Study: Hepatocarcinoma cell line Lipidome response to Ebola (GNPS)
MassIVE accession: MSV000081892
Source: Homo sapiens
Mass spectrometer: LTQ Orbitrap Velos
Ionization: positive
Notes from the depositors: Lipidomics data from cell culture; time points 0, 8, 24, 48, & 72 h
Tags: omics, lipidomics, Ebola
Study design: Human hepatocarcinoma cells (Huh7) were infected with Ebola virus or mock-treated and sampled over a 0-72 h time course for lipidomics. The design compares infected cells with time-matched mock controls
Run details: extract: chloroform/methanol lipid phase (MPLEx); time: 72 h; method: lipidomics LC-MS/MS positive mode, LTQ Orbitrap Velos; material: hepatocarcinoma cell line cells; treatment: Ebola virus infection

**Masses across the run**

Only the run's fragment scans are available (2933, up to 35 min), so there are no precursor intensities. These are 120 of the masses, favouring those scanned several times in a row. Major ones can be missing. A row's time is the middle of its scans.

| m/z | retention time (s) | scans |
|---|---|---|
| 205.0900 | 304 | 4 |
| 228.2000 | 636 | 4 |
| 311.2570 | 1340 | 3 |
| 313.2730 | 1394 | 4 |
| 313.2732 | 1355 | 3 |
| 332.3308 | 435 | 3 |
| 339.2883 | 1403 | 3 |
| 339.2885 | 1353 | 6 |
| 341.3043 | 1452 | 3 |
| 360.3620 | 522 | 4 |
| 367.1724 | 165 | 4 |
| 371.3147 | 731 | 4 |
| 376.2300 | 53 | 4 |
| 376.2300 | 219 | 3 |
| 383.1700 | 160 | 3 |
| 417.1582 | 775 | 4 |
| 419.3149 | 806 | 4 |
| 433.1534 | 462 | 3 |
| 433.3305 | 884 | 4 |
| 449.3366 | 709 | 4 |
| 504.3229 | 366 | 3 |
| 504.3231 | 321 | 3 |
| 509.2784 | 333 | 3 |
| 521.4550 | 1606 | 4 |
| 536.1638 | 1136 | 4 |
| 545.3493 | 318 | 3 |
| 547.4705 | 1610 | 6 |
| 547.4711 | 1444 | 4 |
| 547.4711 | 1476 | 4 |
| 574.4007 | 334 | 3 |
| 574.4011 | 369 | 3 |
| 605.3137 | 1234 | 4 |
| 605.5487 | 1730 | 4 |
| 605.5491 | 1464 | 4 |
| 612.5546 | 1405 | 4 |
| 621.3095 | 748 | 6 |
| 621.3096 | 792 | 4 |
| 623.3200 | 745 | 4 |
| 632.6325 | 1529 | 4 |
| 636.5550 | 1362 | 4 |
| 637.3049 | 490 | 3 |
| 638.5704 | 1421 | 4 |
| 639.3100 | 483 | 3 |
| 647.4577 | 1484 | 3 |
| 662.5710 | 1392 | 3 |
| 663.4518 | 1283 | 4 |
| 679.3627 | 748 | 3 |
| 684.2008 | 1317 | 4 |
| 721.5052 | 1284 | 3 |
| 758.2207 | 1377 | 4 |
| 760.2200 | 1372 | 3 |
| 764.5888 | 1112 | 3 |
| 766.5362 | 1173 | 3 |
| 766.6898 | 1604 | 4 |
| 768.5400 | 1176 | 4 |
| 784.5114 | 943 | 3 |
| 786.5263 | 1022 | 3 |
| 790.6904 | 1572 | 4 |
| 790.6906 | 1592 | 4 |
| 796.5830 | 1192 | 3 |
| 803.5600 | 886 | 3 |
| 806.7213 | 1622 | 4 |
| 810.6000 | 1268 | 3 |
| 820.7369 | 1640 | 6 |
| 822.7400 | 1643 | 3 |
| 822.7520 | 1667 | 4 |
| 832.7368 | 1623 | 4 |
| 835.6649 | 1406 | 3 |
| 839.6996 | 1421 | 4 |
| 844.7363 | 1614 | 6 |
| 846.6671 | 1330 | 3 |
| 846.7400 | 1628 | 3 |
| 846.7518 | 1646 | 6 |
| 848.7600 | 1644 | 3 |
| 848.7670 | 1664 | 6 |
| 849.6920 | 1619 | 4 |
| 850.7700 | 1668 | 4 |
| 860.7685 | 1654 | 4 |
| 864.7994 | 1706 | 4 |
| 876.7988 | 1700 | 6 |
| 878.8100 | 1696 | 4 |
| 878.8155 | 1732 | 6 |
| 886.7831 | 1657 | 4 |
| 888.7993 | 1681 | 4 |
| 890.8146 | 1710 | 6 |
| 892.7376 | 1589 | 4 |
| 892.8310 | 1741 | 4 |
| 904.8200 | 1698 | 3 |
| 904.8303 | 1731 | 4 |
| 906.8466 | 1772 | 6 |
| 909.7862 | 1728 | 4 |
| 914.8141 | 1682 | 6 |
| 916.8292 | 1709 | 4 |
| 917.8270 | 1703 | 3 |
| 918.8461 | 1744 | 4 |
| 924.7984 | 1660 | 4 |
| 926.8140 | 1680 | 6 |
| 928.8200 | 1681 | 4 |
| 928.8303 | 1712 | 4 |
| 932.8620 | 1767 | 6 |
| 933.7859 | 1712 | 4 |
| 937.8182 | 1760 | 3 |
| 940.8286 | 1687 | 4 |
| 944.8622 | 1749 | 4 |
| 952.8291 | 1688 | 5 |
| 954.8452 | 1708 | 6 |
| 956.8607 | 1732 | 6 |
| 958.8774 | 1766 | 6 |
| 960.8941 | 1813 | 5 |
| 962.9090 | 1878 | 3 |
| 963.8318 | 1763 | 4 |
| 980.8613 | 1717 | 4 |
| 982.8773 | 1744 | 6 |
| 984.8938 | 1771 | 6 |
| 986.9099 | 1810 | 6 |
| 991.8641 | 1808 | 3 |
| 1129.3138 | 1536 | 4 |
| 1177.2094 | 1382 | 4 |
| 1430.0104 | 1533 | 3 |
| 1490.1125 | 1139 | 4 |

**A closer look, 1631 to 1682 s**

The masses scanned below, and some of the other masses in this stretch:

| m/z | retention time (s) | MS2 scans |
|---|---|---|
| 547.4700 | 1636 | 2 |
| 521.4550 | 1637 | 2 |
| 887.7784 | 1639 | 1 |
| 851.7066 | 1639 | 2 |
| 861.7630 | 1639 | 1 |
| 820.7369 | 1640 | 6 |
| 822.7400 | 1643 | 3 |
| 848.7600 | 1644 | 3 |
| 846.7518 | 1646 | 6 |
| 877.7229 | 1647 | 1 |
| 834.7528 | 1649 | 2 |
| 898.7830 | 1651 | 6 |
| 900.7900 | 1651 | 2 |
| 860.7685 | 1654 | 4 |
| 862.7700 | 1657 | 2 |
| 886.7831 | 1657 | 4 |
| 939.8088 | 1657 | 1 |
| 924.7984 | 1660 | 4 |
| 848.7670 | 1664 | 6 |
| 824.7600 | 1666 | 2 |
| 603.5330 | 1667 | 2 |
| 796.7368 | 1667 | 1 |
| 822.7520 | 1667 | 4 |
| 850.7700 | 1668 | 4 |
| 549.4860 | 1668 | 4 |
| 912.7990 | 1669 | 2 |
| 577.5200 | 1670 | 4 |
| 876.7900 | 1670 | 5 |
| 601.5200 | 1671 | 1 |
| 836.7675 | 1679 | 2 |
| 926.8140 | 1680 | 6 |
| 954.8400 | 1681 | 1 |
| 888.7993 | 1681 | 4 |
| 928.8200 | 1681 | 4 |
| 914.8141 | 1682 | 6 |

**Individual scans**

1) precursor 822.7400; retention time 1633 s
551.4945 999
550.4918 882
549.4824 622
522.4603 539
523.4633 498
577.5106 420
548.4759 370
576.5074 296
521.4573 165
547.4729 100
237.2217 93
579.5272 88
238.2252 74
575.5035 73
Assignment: No annotation.

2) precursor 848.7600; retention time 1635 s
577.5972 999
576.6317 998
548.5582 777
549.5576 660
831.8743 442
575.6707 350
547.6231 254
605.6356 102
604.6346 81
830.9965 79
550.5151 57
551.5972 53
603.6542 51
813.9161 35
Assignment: Tentative composition C53H100NO6+. The selected precursor is its M+2 isotope peak.

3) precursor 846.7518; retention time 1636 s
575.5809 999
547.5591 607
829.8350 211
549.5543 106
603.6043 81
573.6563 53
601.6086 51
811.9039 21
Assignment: Tentative composition C53H100NO6+. This scan alone may not settle the call.

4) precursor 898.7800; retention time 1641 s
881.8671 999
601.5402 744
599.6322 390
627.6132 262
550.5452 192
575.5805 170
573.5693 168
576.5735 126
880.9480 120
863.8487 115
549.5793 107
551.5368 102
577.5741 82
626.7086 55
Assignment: Tentative composition C57H104NO6+. This scan alone may not settle the call.

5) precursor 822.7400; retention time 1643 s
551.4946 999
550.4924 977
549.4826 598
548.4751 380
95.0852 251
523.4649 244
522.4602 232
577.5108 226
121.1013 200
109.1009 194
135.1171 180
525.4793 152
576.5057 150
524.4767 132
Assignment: By mass alone: 135.1171 C10H15+, 121.1013 C9H13+, 109.1009 C8H13+, 95.0852 C7H11+.

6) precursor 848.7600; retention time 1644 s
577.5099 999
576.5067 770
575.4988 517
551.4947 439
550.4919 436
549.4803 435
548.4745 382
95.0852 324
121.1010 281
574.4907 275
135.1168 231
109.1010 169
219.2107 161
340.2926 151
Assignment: Tentative composition C53H100NO6+. The selected precursor is its M+2 isotope peak.

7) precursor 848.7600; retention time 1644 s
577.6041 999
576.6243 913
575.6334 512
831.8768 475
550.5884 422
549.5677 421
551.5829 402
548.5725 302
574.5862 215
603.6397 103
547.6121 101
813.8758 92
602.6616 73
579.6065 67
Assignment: Tentative composition C53H100NO6+. The selected precursor is its M+2 isotope peak.

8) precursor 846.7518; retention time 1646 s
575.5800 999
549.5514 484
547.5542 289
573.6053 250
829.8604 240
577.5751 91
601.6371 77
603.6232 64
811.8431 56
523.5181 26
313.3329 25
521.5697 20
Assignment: Tentative composition C53H100NO6+. This scan alone may not settle the call.

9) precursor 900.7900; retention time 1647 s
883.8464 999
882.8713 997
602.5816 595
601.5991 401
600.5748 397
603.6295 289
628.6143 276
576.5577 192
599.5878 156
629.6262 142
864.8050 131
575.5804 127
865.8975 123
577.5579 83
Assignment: Tentative composition C57H104NO6+. The selected precursor is its M+2 isotope peak.

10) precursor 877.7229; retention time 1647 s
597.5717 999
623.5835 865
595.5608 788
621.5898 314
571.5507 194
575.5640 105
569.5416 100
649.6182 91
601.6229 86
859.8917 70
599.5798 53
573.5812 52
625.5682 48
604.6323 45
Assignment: Ion formula C55H98NaO6+; adduct and structure open. This scan alone may not settle the call.

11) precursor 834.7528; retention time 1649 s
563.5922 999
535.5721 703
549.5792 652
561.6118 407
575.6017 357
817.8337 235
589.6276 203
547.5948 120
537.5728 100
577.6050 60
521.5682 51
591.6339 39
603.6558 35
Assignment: Ion formula C52H100NO6+; adduct and structure open. This scan alone may not settle the call.

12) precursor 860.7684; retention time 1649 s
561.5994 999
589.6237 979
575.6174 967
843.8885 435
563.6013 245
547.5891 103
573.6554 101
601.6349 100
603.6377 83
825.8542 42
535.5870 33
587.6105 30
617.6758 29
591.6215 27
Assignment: Tentative composition C54H102NO6+.

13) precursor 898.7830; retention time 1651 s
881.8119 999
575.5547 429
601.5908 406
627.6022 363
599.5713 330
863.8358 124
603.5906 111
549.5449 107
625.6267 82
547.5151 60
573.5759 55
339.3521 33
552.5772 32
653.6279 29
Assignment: Tentative composition C57H104NO6+. This scan alone may not settle the call.

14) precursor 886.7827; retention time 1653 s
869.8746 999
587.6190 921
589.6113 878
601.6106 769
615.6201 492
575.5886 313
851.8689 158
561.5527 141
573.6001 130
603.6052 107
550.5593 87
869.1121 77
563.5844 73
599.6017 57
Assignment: Ion formula C56H104NO6+; adduct and structure open. This scan alone may not settle the call.

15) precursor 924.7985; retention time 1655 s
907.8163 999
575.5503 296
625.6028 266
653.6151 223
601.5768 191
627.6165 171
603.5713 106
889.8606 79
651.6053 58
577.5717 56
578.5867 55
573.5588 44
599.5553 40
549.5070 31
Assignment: Tentative composition C59H106NO6+. This scan alone may not settle the call.

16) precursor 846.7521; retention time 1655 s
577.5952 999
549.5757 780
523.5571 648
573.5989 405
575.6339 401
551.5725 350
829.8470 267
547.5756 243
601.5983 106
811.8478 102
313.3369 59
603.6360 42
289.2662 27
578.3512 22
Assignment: Tentative composition C53H100NO6+. This scan alone may not settle the call.

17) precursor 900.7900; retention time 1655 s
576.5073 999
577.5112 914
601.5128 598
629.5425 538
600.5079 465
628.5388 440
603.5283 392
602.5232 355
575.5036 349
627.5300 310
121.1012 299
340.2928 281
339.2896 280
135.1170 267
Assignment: Tentative composition C57H104NO6+. The selected precursor is its M+2 isotope peak.

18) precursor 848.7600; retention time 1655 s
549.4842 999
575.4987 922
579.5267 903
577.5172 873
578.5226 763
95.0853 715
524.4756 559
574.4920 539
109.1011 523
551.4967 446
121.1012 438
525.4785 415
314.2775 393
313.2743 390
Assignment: Ion formula C53H100NO6+; adduct and structure open. The selected precursor is its M+2 isotope peak.

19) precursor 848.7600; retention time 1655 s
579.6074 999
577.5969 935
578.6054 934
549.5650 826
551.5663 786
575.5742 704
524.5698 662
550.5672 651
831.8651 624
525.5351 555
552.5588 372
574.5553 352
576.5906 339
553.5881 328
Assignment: Tentative composition C53H100NO6+. The selected precursor is its M+2 isotope peak.

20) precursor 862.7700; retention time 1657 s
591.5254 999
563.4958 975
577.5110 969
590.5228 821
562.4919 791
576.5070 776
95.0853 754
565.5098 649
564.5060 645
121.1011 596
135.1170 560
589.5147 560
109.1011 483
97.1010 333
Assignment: By mass alone: 135.1170 C10H15+, 121.1011 C9H13+, 109.1011 C8H13+, 97.1010 C7H13+, 95.0853 C7H11+.

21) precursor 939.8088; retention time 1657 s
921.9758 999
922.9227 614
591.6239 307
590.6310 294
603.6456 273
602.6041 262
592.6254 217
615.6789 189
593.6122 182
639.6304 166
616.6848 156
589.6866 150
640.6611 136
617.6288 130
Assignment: Tentative composition C59H107N2O6+. Another ion of the same compound would help confirm this.

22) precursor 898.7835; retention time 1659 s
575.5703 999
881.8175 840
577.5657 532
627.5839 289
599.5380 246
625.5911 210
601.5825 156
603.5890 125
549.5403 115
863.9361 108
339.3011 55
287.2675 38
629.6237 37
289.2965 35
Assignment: Tentative composition C57H104NO6+. Much of the strong signal is not assigned to this ion.

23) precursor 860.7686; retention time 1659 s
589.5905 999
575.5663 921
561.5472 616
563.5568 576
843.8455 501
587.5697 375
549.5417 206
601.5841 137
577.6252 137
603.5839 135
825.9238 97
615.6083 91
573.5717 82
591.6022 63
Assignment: Tentative composition C54H102NO6+.

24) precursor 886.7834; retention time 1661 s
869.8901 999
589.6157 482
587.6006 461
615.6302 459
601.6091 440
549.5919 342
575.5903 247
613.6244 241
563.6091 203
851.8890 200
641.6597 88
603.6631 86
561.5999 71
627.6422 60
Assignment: Tentative composition C56H104NO6+.

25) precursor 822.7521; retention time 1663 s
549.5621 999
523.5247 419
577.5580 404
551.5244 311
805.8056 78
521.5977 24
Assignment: Tentative composition C51H100NO6+. This scan alone may not settle the call.

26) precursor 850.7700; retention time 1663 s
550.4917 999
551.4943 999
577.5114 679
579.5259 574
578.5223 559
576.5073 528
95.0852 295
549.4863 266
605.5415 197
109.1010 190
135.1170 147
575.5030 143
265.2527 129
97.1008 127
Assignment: By mass alone: 135.1170 C10H15+, 109.1010 C8H13+, 97.1008 C7H13+, 95.0852 C7H11+.

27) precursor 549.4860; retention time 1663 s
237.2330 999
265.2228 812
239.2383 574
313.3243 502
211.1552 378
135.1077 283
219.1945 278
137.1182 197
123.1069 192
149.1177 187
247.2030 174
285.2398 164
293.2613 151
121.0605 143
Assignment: Ion formula C35H65O4+; adduct and structure open. This scan alone may not settle the call. Much of the strong signal is not assigned to this ion.

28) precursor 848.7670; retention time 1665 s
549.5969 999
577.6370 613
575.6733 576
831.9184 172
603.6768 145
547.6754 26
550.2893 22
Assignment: Tentative composition C53H102NO6+.

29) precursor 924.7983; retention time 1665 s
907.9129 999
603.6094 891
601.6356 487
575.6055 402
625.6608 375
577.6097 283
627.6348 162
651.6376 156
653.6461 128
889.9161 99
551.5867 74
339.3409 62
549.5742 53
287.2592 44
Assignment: Tentative composition C59H106NO6+.

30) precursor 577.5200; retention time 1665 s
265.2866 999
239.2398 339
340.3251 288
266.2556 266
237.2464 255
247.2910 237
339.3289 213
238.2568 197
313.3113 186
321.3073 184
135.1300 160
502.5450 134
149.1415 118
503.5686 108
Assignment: Tentative composition C37H69O4+. This scan alone may not settle the call.

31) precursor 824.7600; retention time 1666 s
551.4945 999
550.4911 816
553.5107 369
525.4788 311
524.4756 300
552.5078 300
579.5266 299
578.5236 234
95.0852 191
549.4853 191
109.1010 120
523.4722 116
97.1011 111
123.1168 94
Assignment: By mass alone: 123.1168 C9H15+, 109.1010 C8H13+, 97.1011 C7H13+, 95.0852 C7H11+.

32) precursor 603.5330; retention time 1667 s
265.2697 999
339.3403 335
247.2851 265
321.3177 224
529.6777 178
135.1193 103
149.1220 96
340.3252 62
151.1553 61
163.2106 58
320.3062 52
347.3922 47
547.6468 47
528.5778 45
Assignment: Tentative composition C39H71O4+. Much of the strong signal is not assigned to this ion.

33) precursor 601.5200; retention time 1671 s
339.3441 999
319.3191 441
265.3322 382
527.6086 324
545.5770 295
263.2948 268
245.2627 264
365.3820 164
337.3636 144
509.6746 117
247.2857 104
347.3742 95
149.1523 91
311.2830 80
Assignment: Tentative composition C39H69O4+. This scan alone may not settle the call. Much of the strong signal is not assigned to this ion.

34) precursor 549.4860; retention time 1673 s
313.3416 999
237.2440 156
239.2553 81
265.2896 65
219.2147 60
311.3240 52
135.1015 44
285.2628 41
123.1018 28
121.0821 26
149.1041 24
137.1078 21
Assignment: Ion formula C35H65O4+; adduct and structure open. This scan alone may not settle the call. Much of the strong signal is not assigned to this ion.

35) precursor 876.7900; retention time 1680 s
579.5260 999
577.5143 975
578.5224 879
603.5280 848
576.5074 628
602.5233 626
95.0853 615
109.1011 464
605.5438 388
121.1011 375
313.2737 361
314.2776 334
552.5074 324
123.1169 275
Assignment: Tentative composition C55H104NO6+. The selected precursor is its M+2 isotope peak.

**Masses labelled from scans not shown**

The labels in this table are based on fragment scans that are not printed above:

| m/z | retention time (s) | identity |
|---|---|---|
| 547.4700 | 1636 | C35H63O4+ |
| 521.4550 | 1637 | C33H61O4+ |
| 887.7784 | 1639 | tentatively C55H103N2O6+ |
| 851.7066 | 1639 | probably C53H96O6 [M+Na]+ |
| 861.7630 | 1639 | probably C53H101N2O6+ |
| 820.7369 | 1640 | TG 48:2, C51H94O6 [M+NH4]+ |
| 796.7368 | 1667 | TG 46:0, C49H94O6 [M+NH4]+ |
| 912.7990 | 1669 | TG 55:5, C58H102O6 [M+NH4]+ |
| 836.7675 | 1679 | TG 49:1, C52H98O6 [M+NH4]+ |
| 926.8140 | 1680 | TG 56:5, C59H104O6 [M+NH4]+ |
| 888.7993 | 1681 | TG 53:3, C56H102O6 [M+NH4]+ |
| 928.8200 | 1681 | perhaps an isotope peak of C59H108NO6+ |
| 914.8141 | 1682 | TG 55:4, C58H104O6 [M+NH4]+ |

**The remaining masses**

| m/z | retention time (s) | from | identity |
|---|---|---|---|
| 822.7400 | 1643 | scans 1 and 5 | unlabelled |
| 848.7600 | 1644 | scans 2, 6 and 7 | perhaps an isotope peak of C53H100NO6+ |
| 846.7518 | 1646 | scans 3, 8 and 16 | tentatively C53H100NO6+ |
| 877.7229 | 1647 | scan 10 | probably C55H98NaO6+ |
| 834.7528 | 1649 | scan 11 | probably C52H100NO6+ |
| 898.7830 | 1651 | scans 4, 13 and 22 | tentatively C57H104NO6+ |
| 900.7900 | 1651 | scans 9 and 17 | perhaps an isotope peak of C57H104NO6+ |
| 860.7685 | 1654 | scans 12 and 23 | tentatively C54H102NO6+ |
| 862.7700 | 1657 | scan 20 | unlabelled |
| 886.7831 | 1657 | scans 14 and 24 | probably C56H104NO6+ |
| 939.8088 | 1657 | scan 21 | tentatively C59H107N2O6+ |
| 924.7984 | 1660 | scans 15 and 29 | tentatively C59H106NO6+ |
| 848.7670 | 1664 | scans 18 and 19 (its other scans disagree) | perhaps an isotope peak of C53H100NO6+ |
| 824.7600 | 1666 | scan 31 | unlabelled |
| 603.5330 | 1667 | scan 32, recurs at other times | tentatively C39H71O4+ (the spectrum may be mixed) (perhaps background, or a peak's tail) |
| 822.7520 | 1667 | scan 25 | tentatively C51H100NO6+ |
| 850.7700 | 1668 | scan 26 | unlabelled |
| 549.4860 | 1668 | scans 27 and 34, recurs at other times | probably C35H65O4+ (the spectrum may be mixed) (perhaps background, or a peak's tail) |
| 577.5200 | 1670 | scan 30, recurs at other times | tentatively C37H69O4+ (perhaps background, or a peak's tail) |
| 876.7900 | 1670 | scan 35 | perhaps an isotope peak of C55H104NO6+ |
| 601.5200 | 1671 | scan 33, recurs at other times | tentatively C39H69O4+ (the spectrum may be mixed) (perhaps background, or a peak's tail) |
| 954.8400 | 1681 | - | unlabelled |